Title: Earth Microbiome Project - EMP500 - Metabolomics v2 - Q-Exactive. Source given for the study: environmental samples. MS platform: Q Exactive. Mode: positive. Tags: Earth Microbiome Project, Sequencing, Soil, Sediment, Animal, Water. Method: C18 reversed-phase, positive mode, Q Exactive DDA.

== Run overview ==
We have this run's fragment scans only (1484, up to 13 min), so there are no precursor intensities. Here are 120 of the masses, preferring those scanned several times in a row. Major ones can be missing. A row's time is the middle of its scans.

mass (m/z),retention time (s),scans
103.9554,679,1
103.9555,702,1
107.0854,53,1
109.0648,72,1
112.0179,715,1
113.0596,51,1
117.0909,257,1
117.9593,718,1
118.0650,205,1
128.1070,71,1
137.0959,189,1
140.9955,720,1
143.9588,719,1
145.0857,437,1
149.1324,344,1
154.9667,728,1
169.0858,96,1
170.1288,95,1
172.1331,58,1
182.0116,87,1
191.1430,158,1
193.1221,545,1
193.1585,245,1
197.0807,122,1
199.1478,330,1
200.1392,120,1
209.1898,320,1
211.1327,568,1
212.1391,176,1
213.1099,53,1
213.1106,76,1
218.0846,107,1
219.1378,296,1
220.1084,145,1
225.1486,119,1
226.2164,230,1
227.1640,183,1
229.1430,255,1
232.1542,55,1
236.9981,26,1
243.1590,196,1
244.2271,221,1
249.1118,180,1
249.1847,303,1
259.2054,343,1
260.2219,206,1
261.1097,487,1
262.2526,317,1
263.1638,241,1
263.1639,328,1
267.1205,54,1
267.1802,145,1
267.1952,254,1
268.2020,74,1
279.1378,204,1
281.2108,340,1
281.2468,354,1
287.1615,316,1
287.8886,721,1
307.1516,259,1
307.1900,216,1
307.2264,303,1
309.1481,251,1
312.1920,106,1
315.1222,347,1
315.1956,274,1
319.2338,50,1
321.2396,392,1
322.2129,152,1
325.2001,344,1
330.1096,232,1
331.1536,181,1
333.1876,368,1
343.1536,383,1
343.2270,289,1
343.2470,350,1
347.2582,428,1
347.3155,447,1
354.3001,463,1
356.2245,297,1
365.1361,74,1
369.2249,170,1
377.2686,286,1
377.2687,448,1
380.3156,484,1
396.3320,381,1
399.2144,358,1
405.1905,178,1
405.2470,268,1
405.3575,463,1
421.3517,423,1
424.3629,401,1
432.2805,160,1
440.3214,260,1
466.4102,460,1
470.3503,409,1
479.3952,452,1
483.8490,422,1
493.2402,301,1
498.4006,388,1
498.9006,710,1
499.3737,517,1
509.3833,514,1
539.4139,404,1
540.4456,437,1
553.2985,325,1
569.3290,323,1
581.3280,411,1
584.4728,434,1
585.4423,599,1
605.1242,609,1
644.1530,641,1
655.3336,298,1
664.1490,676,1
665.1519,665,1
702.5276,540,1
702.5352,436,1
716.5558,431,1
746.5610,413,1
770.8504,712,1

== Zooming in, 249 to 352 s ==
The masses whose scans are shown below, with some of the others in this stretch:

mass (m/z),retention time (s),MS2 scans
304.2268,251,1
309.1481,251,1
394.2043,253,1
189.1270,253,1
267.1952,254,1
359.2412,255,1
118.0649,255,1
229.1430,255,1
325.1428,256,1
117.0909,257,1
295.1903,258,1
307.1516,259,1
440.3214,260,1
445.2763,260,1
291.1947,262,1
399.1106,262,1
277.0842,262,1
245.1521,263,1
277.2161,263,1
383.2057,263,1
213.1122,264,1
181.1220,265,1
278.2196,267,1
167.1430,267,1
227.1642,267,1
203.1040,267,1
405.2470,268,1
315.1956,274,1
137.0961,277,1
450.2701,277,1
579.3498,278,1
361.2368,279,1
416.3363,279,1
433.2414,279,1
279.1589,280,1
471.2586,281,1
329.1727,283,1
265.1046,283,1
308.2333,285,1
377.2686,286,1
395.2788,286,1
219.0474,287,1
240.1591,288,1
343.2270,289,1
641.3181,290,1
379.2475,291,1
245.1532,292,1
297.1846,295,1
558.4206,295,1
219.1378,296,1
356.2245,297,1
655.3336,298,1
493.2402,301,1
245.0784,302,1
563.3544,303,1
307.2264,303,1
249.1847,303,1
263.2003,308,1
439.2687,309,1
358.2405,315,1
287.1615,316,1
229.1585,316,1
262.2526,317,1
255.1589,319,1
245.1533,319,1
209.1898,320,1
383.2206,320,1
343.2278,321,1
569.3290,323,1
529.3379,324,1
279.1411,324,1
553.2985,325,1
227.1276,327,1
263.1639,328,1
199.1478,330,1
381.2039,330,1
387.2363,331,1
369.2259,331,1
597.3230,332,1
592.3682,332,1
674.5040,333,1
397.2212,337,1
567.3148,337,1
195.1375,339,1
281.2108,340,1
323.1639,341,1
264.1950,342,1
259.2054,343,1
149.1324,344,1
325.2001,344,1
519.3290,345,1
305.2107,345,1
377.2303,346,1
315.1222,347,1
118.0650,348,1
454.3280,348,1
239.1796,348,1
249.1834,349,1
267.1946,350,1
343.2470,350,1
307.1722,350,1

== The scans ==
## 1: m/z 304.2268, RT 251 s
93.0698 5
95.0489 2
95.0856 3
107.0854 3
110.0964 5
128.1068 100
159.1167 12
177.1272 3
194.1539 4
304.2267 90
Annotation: The ion is C19H30NO2+. Confidence 0.94.
Assigned peaks:
  304.2267 C19H30NO2+ precursor
  159.1167 C12H15+
  128.1068 C7H14NO+
  110.0964 C7H12N+
  93.0698 C7H9+

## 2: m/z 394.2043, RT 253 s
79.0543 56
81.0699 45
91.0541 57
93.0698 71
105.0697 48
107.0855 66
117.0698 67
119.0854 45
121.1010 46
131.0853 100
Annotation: The ion is C21H32NO4S+. Confidence 0.98.
Assigned peaks:
  131.0853 C10H11+
  121.1010 C9H13+
  119.0854 C9H11+
  117.0698 C9H9+
  107.0855 C8H11+
  105.0697 C8H9+
  93.0698 C7H9+
  91.0541 C7H7+
  81.0699 C6H9+
  79.0543 C6H7+

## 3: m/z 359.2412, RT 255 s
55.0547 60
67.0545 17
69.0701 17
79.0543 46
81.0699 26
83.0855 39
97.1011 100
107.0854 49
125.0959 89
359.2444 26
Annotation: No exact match. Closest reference: Bonactin, CCC(O)CC1CCC(C(C)C(=O)OC(C)CC2CCC(C(C)C(=O)O)O2)O1 ([M+H]+ 401.2534), shifted by -42.0106 (-C2H2O). (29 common, 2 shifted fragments) So [M+H]+ of C19H34O6. The link is tentative.
Assigned peaks:
  359.2444 C19H35O6+ precursor
  125.0959 C8H13O+
  107.0854 C8H11+
  97.1011 C7H13+
  83.0855 C6H11+
  81.0699 C6H9+
  79.0543 C6H7+
  69.0701 C5H9+
  67.0545 C5H7+
  55.0547 C4H7+

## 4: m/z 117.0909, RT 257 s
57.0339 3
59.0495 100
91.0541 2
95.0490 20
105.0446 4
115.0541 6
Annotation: The ion is C6H13O2+. Confidence 1.00.
Assigned peaks:
  59.0495 C3H7O+

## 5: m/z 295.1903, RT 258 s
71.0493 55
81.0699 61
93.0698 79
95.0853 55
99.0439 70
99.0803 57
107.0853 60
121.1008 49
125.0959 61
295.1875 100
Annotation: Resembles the [M+H-H2O]+ spectrum of FA 18:3;O2 (m/z 293.2111); the precursor differs by +O -CH2. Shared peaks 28, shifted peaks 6. Ion formula C17H27O4+. The scaffold is a hypothesis.
Assigned peaks:
  295.1875 C17H27O4+ precursor
  125.0959 C8H13O+
  121.1008 C9H13+
  107.0853 C8H11+
  99.0803 C6H11O+
  99.0439 C5H7O2+
  95.0853 C7H11+
  93.0698 C7H9+
  81.0699 C6H9+
  71.0493 C4H7O+

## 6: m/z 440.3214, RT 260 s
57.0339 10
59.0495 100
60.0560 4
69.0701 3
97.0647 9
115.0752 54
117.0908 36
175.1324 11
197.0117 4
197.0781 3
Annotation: Ion C21H46NO8+, likely [M+NH4]+ of C21H42O8; structure open. Confidence 0.99.
Assigned peaks:
  175.1324 C9H19O3+
  117.0908 C6H13O2+
  115.0752 C6H11O2+
  97.0647 C6H9O+
  59.0495 C3H7O+
  57.0339 C3H5O+
Ranked candidates for C21H42O8 [M+NH4]+:
  CC(O)COC(C)COC(C)COC(C)COC(C)COC(C)COCC1CO1 (in silico): 10%
  CC(=O)COC(C)COC(C)COC(C)COC(C)COC(C)COC(C)CO (in silico): 3%
  other: 87%

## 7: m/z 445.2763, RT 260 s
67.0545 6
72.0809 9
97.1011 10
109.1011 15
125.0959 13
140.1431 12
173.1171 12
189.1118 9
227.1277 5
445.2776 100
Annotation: Appears at about the same time as scan 6, and the two masses fit one molecule, C21H42O8, as [M+NH4]+ there and [M+Na]+ here. So this ion is probably C21H42NaO8+.
Assigned peaks:
  445.2776 C21H42NaO8+ precursor
  227.1277 C12H19O4+
  189.1118 C9H17O4+
  173.1171 C9H17O3+
  125.0959 C8H13O+
  109.1011 C8H13+
  97.1011 C7H13+
  67.0545 C5H7+

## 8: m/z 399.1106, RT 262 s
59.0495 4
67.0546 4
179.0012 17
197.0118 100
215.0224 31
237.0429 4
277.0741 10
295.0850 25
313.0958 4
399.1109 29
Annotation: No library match. Formula candidates: C18H23O8S+ 0.35; C21H20ClN2O4+ 0.35.

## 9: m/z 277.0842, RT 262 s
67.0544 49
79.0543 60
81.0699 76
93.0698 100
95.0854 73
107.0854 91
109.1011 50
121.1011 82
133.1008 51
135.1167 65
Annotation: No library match. Formula candidates: C11H18O6P+ 0.11. Low-mass fragments fit 135.1167 C10H15+, 133.1008 C10H13+, 121.1011 C9H13+, 109.1011 C8H13+, 107.0854 C8H11+, 95.0854 C7H11+, 93.0698 C7H9+, 81.0699 C6H9+, 79.0543 C6H7+, 67.0544 C5H7+.

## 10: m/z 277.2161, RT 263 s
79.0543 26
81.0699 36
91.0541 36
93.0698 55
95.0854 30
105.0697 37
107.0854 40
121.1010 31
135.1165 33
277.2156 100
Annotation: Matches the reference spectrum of FA 18:4: C18H28O2, ion [M+H]+. (fatty acid).
Assigned peaks:
  277.2156 C18H29O2+ precursor
  135.1165 C10H15+
  121.1010 C9H13+
  107.0854 C8H11+
  105.0697 C8H9+
  95.0854 C7H11+
  93.0698 C7H9+
  91.0541 C7H7+
  81.0699 C6H9+
  79.0543 C6H7+

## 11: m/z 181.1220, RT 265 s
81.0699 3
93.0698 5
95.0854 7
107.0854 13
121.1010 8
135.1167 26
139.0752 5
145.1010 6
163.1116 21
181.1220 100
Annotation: Dihydroactinidiolide, C11H16O2, [M+H]+, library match (level 2). SMILES CC1(C)CCCC2(C)OC(=O)C=C12 A positional isomer or stereoisomer could give the same spectrum. (Organoheterocyclic compounds > Benzofurans).
Assigned peaks:
  181.1220 C11H17O2+ precursor
  163.1116 C11H15O+
  145.1010 C11H13+
  139.0752 C8H11O2+
  135.1167 C10H15+
  121.1010 C9H13+
  107.0854 C8H11+
  95.0854 C7H11+
  93.0698 C7H9+
  81.0699 C6H9+

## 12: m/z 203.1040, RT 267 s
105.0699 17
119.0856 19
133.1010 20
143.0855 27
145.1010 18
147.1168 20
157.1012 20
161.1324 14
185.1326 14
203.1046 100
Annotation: Comes out with scan 11, and together they fit one molecule, C11H16O2, as [M+H]+ there and [M+Na]+ here. So this ion is probably C11H16NaO2+.
Assigned peaks:
  203.1046 C11H16NaO2+ precursor
  145.1010 C11H13+
  143.0855 C11H11+
  133.1010 C10H13+
  119.0856 C9H11+
  105.0699 C8H9+

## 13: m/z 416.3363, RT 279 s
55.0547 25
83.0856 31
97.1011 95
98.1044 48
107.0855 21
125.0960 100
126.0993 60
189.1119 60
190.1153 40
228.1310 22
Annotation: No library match. No formula scored well. Low-mass fragments fit 125.0960 C8H13O+, 107.0855 C8H11+, 97.1011 C7H13+, 83.0856 C6H11+, 55.0547 C4H7+.

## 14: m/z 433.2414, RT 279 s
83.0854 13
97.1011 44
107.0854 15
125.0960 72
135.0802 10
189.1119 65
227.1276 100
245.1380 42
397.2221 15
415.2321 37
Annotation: Ion formula probably C21H37O9+.
Assigned peaks:
  415.2321 C21H35O8+
  397.2221 C21H33O7+
  245.1380 C12H21O5+
  227.1276 C12H19O4+
  189.1119 C9H17O4+
  135.0802 C9H11O+
  125.0960 C8H13O+
  107.0854 C8H11+
  97.1011 C7H13+
  83.0854 C6H11+

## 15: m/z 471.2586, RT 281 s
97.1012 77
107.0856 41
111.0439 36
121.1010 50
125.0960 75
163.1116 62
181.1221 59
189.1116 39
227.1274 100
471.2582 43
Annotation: The ion is C24H39O9+. Confidence 0.96.
Assigned peaks:
  471.2582 C24H39O9+ precursor
  227.1274 C12H19O4+
  189.1116 C9H17O4+
  181.1221 C11H17O2+
  163.1116 C11H15O+
  125.0960 C8H13O+
  121.1010 C9H13+
  111.0439 C6H7O2+
  107.0856 C8H11+
  97.1012 C7H13+

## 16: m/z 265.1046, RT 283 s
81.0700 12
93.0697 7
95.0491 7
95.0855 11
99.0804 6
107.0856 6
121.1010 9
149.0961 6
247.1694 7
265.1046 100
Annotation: Ion C12H18NaO5+, likely [M+Na]+ of C12H18O5; structure open. Confidence 0.90.
Assigned peaks:
  265.1046 C12H18NaO5+ precursor
  149.0961 C10H13O+
  121.1010 C9H13+
  107.0856 C8H11+
  99.0804 C6H11O+
  95.0855 C7H11+
  95.0491 C6H7O+
  93.0697 C7H9+
  81.0700 C6H9+

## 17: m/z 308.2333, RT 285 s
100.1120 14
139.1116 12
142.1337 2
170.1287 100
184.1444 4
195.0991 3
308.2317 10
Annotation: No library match. Formula candidates: C17H30N3O2+ 0.86. Top candidate: [M+H]+ of C17H29N3O2. Under C17H30N3O2+: peaks explained: 170.1287 C8H16N3O+, 139.1116 C9H15O+, 100.1120 C6H14N+.

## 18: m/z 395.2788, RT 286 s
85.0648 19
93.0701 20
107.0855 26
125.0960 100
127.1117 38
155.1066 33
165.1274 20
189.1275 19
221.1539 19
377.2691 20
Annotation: The ion is C23H39O5+. This scan alone may not settle the call. Confidence 0.95.
Assigned peaks:
  377.2691 C23H37O4+
  221.1539 C14H21O2+
  189.1275 C13H17O+
  165.1274 C11H17O+
  155.1066 C9H15O2+
  127.1117 C8H15O+
  125.0960 C8H13O+
  107.0855 C8H11+
  93.0701 C7H9+
  85.0648 C5H9O+

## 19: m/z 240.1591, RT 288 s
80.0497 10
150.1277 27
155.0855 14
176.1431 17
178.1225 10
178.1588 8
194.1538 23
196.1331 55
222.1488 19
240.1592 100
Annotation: Ion C13H22NO3+, likely [M+H]+ of C13H21NO3; structure open. Confidence 0.86.
Assigned peaks:
  240.1592 C13H22NO3+ precursor
  222.1488 C13H20NO2+
  196.1331 C11H18NO2+
  194.1538 C12H20NO+
  178.1588 C12H20N+
  178.1225 C11H16NO+
  176.1431 C12H18N+
  155.0855 C12H11+
  150.1277 C10H16N+
  80.0497 C5H6N+

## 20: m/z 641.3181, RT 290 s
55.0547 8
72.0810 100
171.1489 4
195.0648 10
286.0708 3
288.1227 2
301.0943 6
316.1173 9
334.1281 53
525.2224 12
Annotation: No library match. Formula candidates: C33H45N4O9+ 0.13. Low-mass fragments fit 72.0810 C4H10N+, 55.0547 C4H7+.

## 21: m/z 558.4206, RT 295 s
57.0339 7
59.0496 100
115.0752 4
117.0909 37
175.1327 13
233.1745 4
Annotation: [M+NH4]+ of C27H56O10: PPG (9), CC(O)COC(C)COC(C)COC(C)COC(C)COC(C)COC(C)COC(C)COC(C)CO. Confidence 0.97.
Assigned peaks:
  233.1745 C12H25O4+
  175.1327 C9H19O3+
  117.0909 C6H13O2+
  59.0496 C3H7O+
  57.0339 C3H5O+
Ranked candidates for C27H56O10 [M+NH4]+:
  PPG (9), CC(O)COC(C)COC(C)COC(C)COC(C)COC(C)COC(C)COC(C)COC(C)CO: 97%
  other: 3%

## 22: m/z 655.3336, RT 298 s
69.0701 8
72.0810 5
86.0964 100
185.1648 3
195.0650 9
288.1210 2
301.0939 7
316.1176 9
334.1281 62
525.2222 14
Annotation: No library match. No formula scored well. Low-mass fragments fit 86.0964 C5H12N+, 72.0810 C4H10N+, 69.0701 C5H9+. Commonly read as 86.0964 (leucine or isoleucine immonium), though other structures fit.

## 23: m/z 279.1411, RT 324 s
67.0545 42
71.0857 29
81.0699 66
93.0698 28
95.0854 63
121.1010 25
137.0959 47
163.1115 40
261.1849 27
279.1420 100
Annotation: Formula only (level 4): ion C16H23O2S+; adduct uncertain.
Assigned peaks:
  279.1420 C16H23O2S+ precursor
  163.1115 C11H15O+
  137.0959 C9H13O+
  121.1010 C9H13+
  95.0854 C7H11+
  93.0698 C7H9+
  81.0699 C6H9+
  71.0857 C5H11+
  67.0545 C5H7+

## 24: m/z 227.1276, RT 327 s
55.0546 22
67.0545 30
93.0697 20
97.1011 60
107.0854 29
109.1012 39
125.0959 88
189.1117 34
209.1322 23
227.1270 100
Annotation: The ion is C12H19O4+. This scan alone may not settle the call. Confidence 0.98.
Assigned peaks:
  227.1270 C12H19O4+ precursor
  189.1117 C9H17O4+
  125.0959 C8H13O+
  109.1012 C8H13+
  107.0854 C8H11+
  97.1011 C7H13+
  93.0697 C7H9+
  67.0545 C5H7+
  55.0546 C4H7+

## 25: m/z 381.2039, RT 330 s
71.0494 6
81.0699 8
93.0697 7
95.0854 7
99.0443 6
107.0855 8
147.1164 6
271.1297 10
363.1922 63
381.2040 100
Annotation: Ion C22H30NaO4+, likely [M+Na]+ of C22H30O4; structure open. Confidence 0.93.
Assigned peaks:
  381.2040 C22H30NaO4+ precursor
  363.1922 C22H28NaO3+
  271.1297 C15H20NaO3+
  147.1164 C11H15+
  107.0855 C8H11+
  99.0443 C5H7O2+
  95.0854 C7H11+
  93.0697 C7H9+
  81.0699 C6H9+
  71.0494 C4H7O+
Ranked candidates for C22H30O4 [M+Na]+:
  delta(9)-Tetrahydrocannabinolic acid, CCCCCc1cc2c(c(O)c1C(=O)O)C1C=C(C)CCC1C(C)(C)O2: 21%
  13-epi-13-J4-NeuroP, CCC1C(=O)C=CC1C=CC(O)CC=CCC=CCC=CCCC(=O)O: 6%
  Cannabidiolic acid, C=C(C)C1CCC(C)=CC1c1c(O)cc(CCCCC)c(C(=O)O)c1O: 5%
  20-epi-20-A4-NeuroP, CCC(O)C=CC1C=CC(=O)C1CC=CCC=CCC=CCCC(=O)O: 5%
  13-epi-13-A4-NeuroP, CCC1C=CC(=O)C1C=CC(O)CC=CCC=CCC=CCCC(=O)O: 4%
  other: 59%

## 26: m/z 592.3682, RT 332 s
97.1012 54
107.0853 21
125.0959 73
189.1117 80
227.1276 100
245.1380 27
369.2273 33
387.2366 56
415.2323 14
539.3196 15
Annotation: Ion C29H54NO11+, likely [M+NH4]+ of C29H50O11; structure open. Confidence 0.99.
Assigned peaks:
  539.3196 C29H47O9+
  415.2323 C21H35O8+
  387.2366 C20H35O7+
  369.2273 C20H33O6+
  245.1380 C12H21O5+
  227.1276 C12H19O4+
  189.1117 C9H17O4+
  125.0959 C8H13O+
  107.0853 C8H11+
  97.1012 C7H13+

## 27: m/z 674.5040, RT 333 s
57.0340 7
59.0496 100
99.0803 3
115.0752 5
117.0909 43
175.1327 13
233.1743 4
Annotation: [M+NH4]+ of C33H68O12: PPG (11), CC(O)COC(C)COC(C)COC(C)COC(C)COC(C)COC(C)COC(C)COC(C)COC(C)COC(C)CO. Confidence 0.94. Class: Organooxygen compounds.
Assigned peaks:
  175.1327 C9H19O3+
  117.0909 C6H13O2+
  115.0752 C6H11O2+
  59.0496 C3H7O+
  57.0340 C3H5O+
Ranked candidates for C33H68O12 [M+NH4]+:
  PPG (11), CC(O)COC(C)COC(C)COC(C)COC(C)COC(C)COC(C)COC(C)COC(C)COC(C)COC(C)CO: 94%
  other: 6%

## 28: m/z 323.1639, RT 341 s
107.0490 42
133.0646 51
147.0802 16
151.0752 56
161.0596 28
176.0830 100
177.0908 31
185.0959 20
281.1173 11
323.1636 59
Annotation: The ion is best explained as C21H23O3+.
Assigned peaks:
  323.1636 C21H23O3+ precursor
  281.1173 C18H17O3+
  185.0959 C13H13O+
  177.0908 C11H13O2+
  176.0830 C11H12O2+•
  161.0596 C10H9O2+
  151.0752 C9H11O2+
  147.0802 C10H11O+
  133.0646 C9H9O+
  107.0490 C7H7O+

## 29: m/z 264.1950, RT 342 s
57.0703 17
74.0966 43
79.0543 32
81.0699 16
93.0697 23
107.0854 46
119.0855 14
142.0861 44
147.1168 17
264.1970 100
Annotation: The ion is C16H26NO2+. Confidence 1.00.
Assigned peaks:
  264.1970 C16H26NO2+ precursor
  147.1168 C11H15+
  142.0861 C7H12NO2+
  119.0855 C9H11+
  107.0854 C8H11+
  93.0697 C7H9+
  81.0699 C6H9+
  79.0543 C6H7+
  74.0966 C4H12N+
  57.0703 C4H9+

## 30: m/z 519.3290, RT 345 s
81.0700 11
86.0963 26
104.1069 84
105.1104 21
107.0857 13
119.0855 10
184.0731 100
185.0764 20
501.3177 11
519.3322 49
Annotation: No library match. No formula scored well. Mass differences fit H2O to 501.3177. Low-mass fragments fit 119.0855 C9H11+, 107.0857 C8H11+, 104.1069 C5H14NO+, 86.0963 C5H12N+, 81.0700 C6H9+. Commonly read as 104.1069 (choline), though other structures fit.

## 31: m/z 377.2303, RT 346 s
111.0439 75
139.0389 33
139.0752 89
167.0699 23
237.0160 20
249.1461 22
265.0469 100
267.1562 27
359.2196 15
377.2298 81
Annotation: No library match. No formula scored well. Mass differences fit H2O to 359.2196. Low-mass fragments fit 139.0389 C7H7O3+, 111.0439 C6H7O2+.

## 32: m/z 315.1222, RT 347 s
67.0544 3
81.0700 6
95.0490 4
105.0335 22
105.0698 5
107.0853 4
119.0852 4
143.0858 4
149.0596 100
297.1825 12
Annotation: [M+H]+ of C18H18O5; probably Diethylene glycol dibenzoate, O=C(OCCOCCOC(=O)c1ccccc1)c1ccccc1 or a near isomer. Confidence 0.75.
Assigned peaks:
  149.0596 C9H9O2+
  105.0698 C8H9+
  105.0335 C7H5O+
  81.0700 C6H9+
Ranked candidates for C18H18O5 [M+H]+:
  Diethylene glycol dibenzoate, O=C(OCCOCCOC(=O)c1ccccc1)c1ccccc1: 29%
  other: 71%

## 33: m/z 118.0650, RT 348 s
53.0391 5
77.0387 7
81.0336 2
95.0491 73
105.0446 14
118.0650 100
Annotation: Ion formula probably C8H8N+.

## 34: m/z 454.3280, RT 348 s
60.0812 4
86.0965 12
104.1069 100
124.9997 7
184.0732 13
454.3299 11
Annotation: Probably LPC O-14:0, C22H48NO6P, as [M+H]+. Confidence 0.81.
Assigned peaks:
  454.3299 C22H49NO6P+ precursor
  184.0732 C5H15NO4P+
  124.9997 C2H6O4P+
  104.1069 C5H14NO+
  86.0965 C5H12N+
  60.0812 C3H10N+

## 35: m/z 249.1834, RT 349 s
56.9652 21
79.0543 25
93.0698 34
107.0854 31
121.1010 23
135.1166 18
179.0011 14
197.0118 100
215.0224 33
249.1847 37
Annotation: Ion formula probably C16H25O2+.

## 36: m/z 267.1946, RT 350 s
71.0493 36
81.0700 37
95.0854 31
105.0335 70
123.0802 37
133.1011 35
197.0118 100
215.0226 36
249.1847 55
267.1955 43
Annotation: Ion formula probably C16H27O3+. Confidence 0.78.
Assigned peaks:
  267.1955 C16H27O3+ precursor
  249.1847 C16H25O2+
  133.1011 C10H13+
  123.0802 C8H11O+
  105.0335 C7H5O+
  95.0854 C7H11+
  81.0700 C6H9+
  71.0493 C4H7O+

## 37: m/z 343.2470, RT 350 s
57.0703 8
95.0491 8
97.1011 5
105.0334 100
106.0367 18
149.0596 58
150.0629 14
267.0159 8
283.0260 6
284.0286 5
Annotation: Ion formula probably C19H35O5+.
Assigned peaks:
  149.0596 C9H9O2+
  105.0334 C7H5O+
  97.1011 C7H13+
  95.0491 C6H7O+
  57.0703 C4H9+

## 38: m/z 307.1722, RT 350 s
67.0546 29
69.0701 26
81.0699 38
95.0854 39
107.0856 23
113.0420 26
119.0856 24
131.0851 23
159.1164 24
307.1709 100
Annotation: Ion formula probably C18H27O2S+. Confidence 0.53.
Assigned peaks:
  307.1709 C18H27O2S+ precursor
  159.1164 C12H15+
  131.0851 C10H11+
  119.0856 C9H11+
  113.0420 C6H9S+
  107.0856 C8H11+
  95.0854 C7H11+
  81.0699 C6H9+
  69.0701 C5H9+
  67.0546 C5H7+

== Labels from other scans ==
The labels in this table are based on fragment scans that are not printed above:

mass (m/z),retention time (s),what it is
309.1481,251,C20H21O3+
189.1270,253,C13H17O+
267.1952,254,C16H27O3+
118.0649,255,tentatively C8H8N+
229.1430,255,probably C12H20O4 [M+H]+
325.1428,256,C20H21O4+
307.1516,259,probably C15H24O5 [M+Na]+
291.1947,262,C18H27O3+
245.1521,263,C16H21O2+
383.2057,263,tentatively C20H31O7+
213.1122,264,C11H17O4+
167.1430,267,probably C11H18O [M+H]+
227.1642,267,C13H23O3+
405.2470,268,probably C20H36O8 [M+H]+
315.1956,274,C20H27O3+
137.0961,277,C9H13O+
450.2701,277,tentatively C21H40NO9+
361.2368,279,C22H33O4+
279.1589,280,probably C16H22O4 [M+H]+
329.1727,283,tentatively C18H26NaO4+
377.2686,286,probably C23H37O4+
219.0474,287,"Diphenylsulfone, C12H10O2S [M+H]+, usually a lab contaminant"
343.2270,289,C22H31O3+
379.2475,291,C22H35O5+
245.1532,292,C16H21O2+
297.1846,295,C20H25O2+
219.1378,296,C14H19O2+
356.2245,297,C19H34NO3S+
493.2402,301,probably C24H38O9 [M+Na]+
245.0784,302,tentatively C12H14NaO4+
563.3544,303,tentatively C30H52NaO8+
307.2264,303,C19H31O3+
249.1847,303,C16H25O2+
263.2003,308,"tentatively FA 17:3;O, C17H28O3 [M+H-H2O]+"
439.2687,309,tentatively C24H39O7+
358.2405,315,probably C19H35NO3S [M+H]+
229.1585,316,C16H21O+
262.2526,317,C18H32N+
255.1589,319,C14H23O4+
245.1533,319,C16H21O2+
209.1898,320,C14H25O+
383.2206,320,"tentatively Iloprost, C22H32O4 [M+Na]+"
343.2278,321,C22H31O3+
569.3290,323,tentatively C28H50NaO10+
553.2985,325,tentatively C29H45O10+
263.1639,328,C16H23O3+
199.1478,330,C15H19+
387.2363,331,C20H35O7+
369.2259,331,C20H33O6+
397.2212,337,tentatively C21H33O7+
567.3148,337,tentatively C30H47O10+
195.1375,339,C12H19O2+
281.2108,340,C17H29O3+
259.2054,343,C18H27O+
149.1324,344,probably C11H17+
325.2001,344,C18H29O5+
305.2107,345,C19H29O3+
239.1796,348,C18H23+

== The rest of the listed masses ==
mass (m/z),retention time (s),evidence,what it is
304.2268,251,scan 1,C19H30NO2+
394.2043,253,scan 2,C21H32NO4S+
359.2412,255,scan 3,probably C19H34O6 [M+H]+
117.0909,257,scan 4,C6H13O2+
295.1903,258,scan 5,C17H27O4+
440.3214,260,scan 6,probably C21H42O8 [M+NH4]+
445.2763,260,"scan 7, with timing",probably [M+Na]+ of the molecule that gives 440.3214 (C21H42O8)
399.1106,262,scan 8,unlabelled
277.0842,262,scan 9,unlabelled
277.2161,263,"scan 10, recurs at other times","putatively FA 18:4, C18H28O2 [M+H]+ (perhaps background, or a peak's tail)"
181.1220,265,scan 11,"putatively Dihydroactinidiolide, C11H16O2 [M+H]+"
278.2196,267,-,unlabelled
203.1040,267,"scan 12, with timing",probably [M+Na]+ of the molecule that gives 181.1220 (putatively Dihydroactinidiolide)
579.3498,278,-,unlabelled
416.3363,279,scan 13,unlabelled
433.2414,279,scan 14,tentatively C21H37O9+
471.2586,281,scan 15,C24H39O9+
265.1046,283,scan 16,probably C12H18O5 [M+Na]+
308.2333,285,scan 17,unlabelled
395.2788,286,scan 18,probably C23H39O5+
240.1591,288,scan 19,probably C13H21NO3 [M+H]+
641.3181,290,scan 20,unlabelled
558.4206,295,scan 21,"PPG (9), C27H56O10 [M+NH4]+, usually a lab contaminant"
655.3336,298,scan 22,unlabelled
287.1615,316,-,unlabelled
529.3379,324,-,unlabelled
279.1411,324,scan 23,C16H23O2S+
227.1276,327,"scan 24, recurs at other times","probably C12H19O4+ (perhaps background, or a peak's tail)"
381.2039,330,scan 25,probably C22H30O4 [M+Na]+
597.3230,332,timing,probably [M+Na]+ of the molecule that gives 592.3682 (C29H50O11)
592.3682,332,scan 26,probably C29H50O11 [M+NH4]+
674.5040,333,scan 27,"PPG (11), C33H68O12 [M+NH4]+, usually a lab contaminant"
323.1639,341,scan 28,C21H23O3+
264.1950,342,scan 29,C16H26NO2+
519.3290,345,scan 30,unlabelled
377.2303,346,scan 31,unlabelled
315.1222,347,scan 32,"likely Diethylene glycol dibenzoate or an isomer, C18H18O5 [M+H]+, usually a lab contaminant"
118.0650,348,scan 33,tentatively C8H8N+
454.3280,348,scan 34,"likely LPC O-14:0, C22H48NO6P [M+H]+"
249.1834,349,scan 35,tentatively C16H25O2+
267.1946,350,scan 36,tentatively C16H27O3+
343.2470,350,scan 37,tentatively C19H35O5+
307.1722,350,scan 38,tentatively C18H27O2S+

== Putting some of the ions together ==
- At 260 s, 2 masses probably come from one molecule, C21H42O8: 440.3214 [M+NH4]+ and 445.2763 [M+Na]+.
- At 265 s, 2 masses probably come from one molecule, putatively Dihydroactinidiolide (C11H16O2): 181.1220 [M+H]+ and 203.1040 [M+Na]+.
- At 332 s, 2 masses probably come from one molecule, C29H50O11: 592.3682 [M+NH4]+ and 597.3230 [M+Na]+.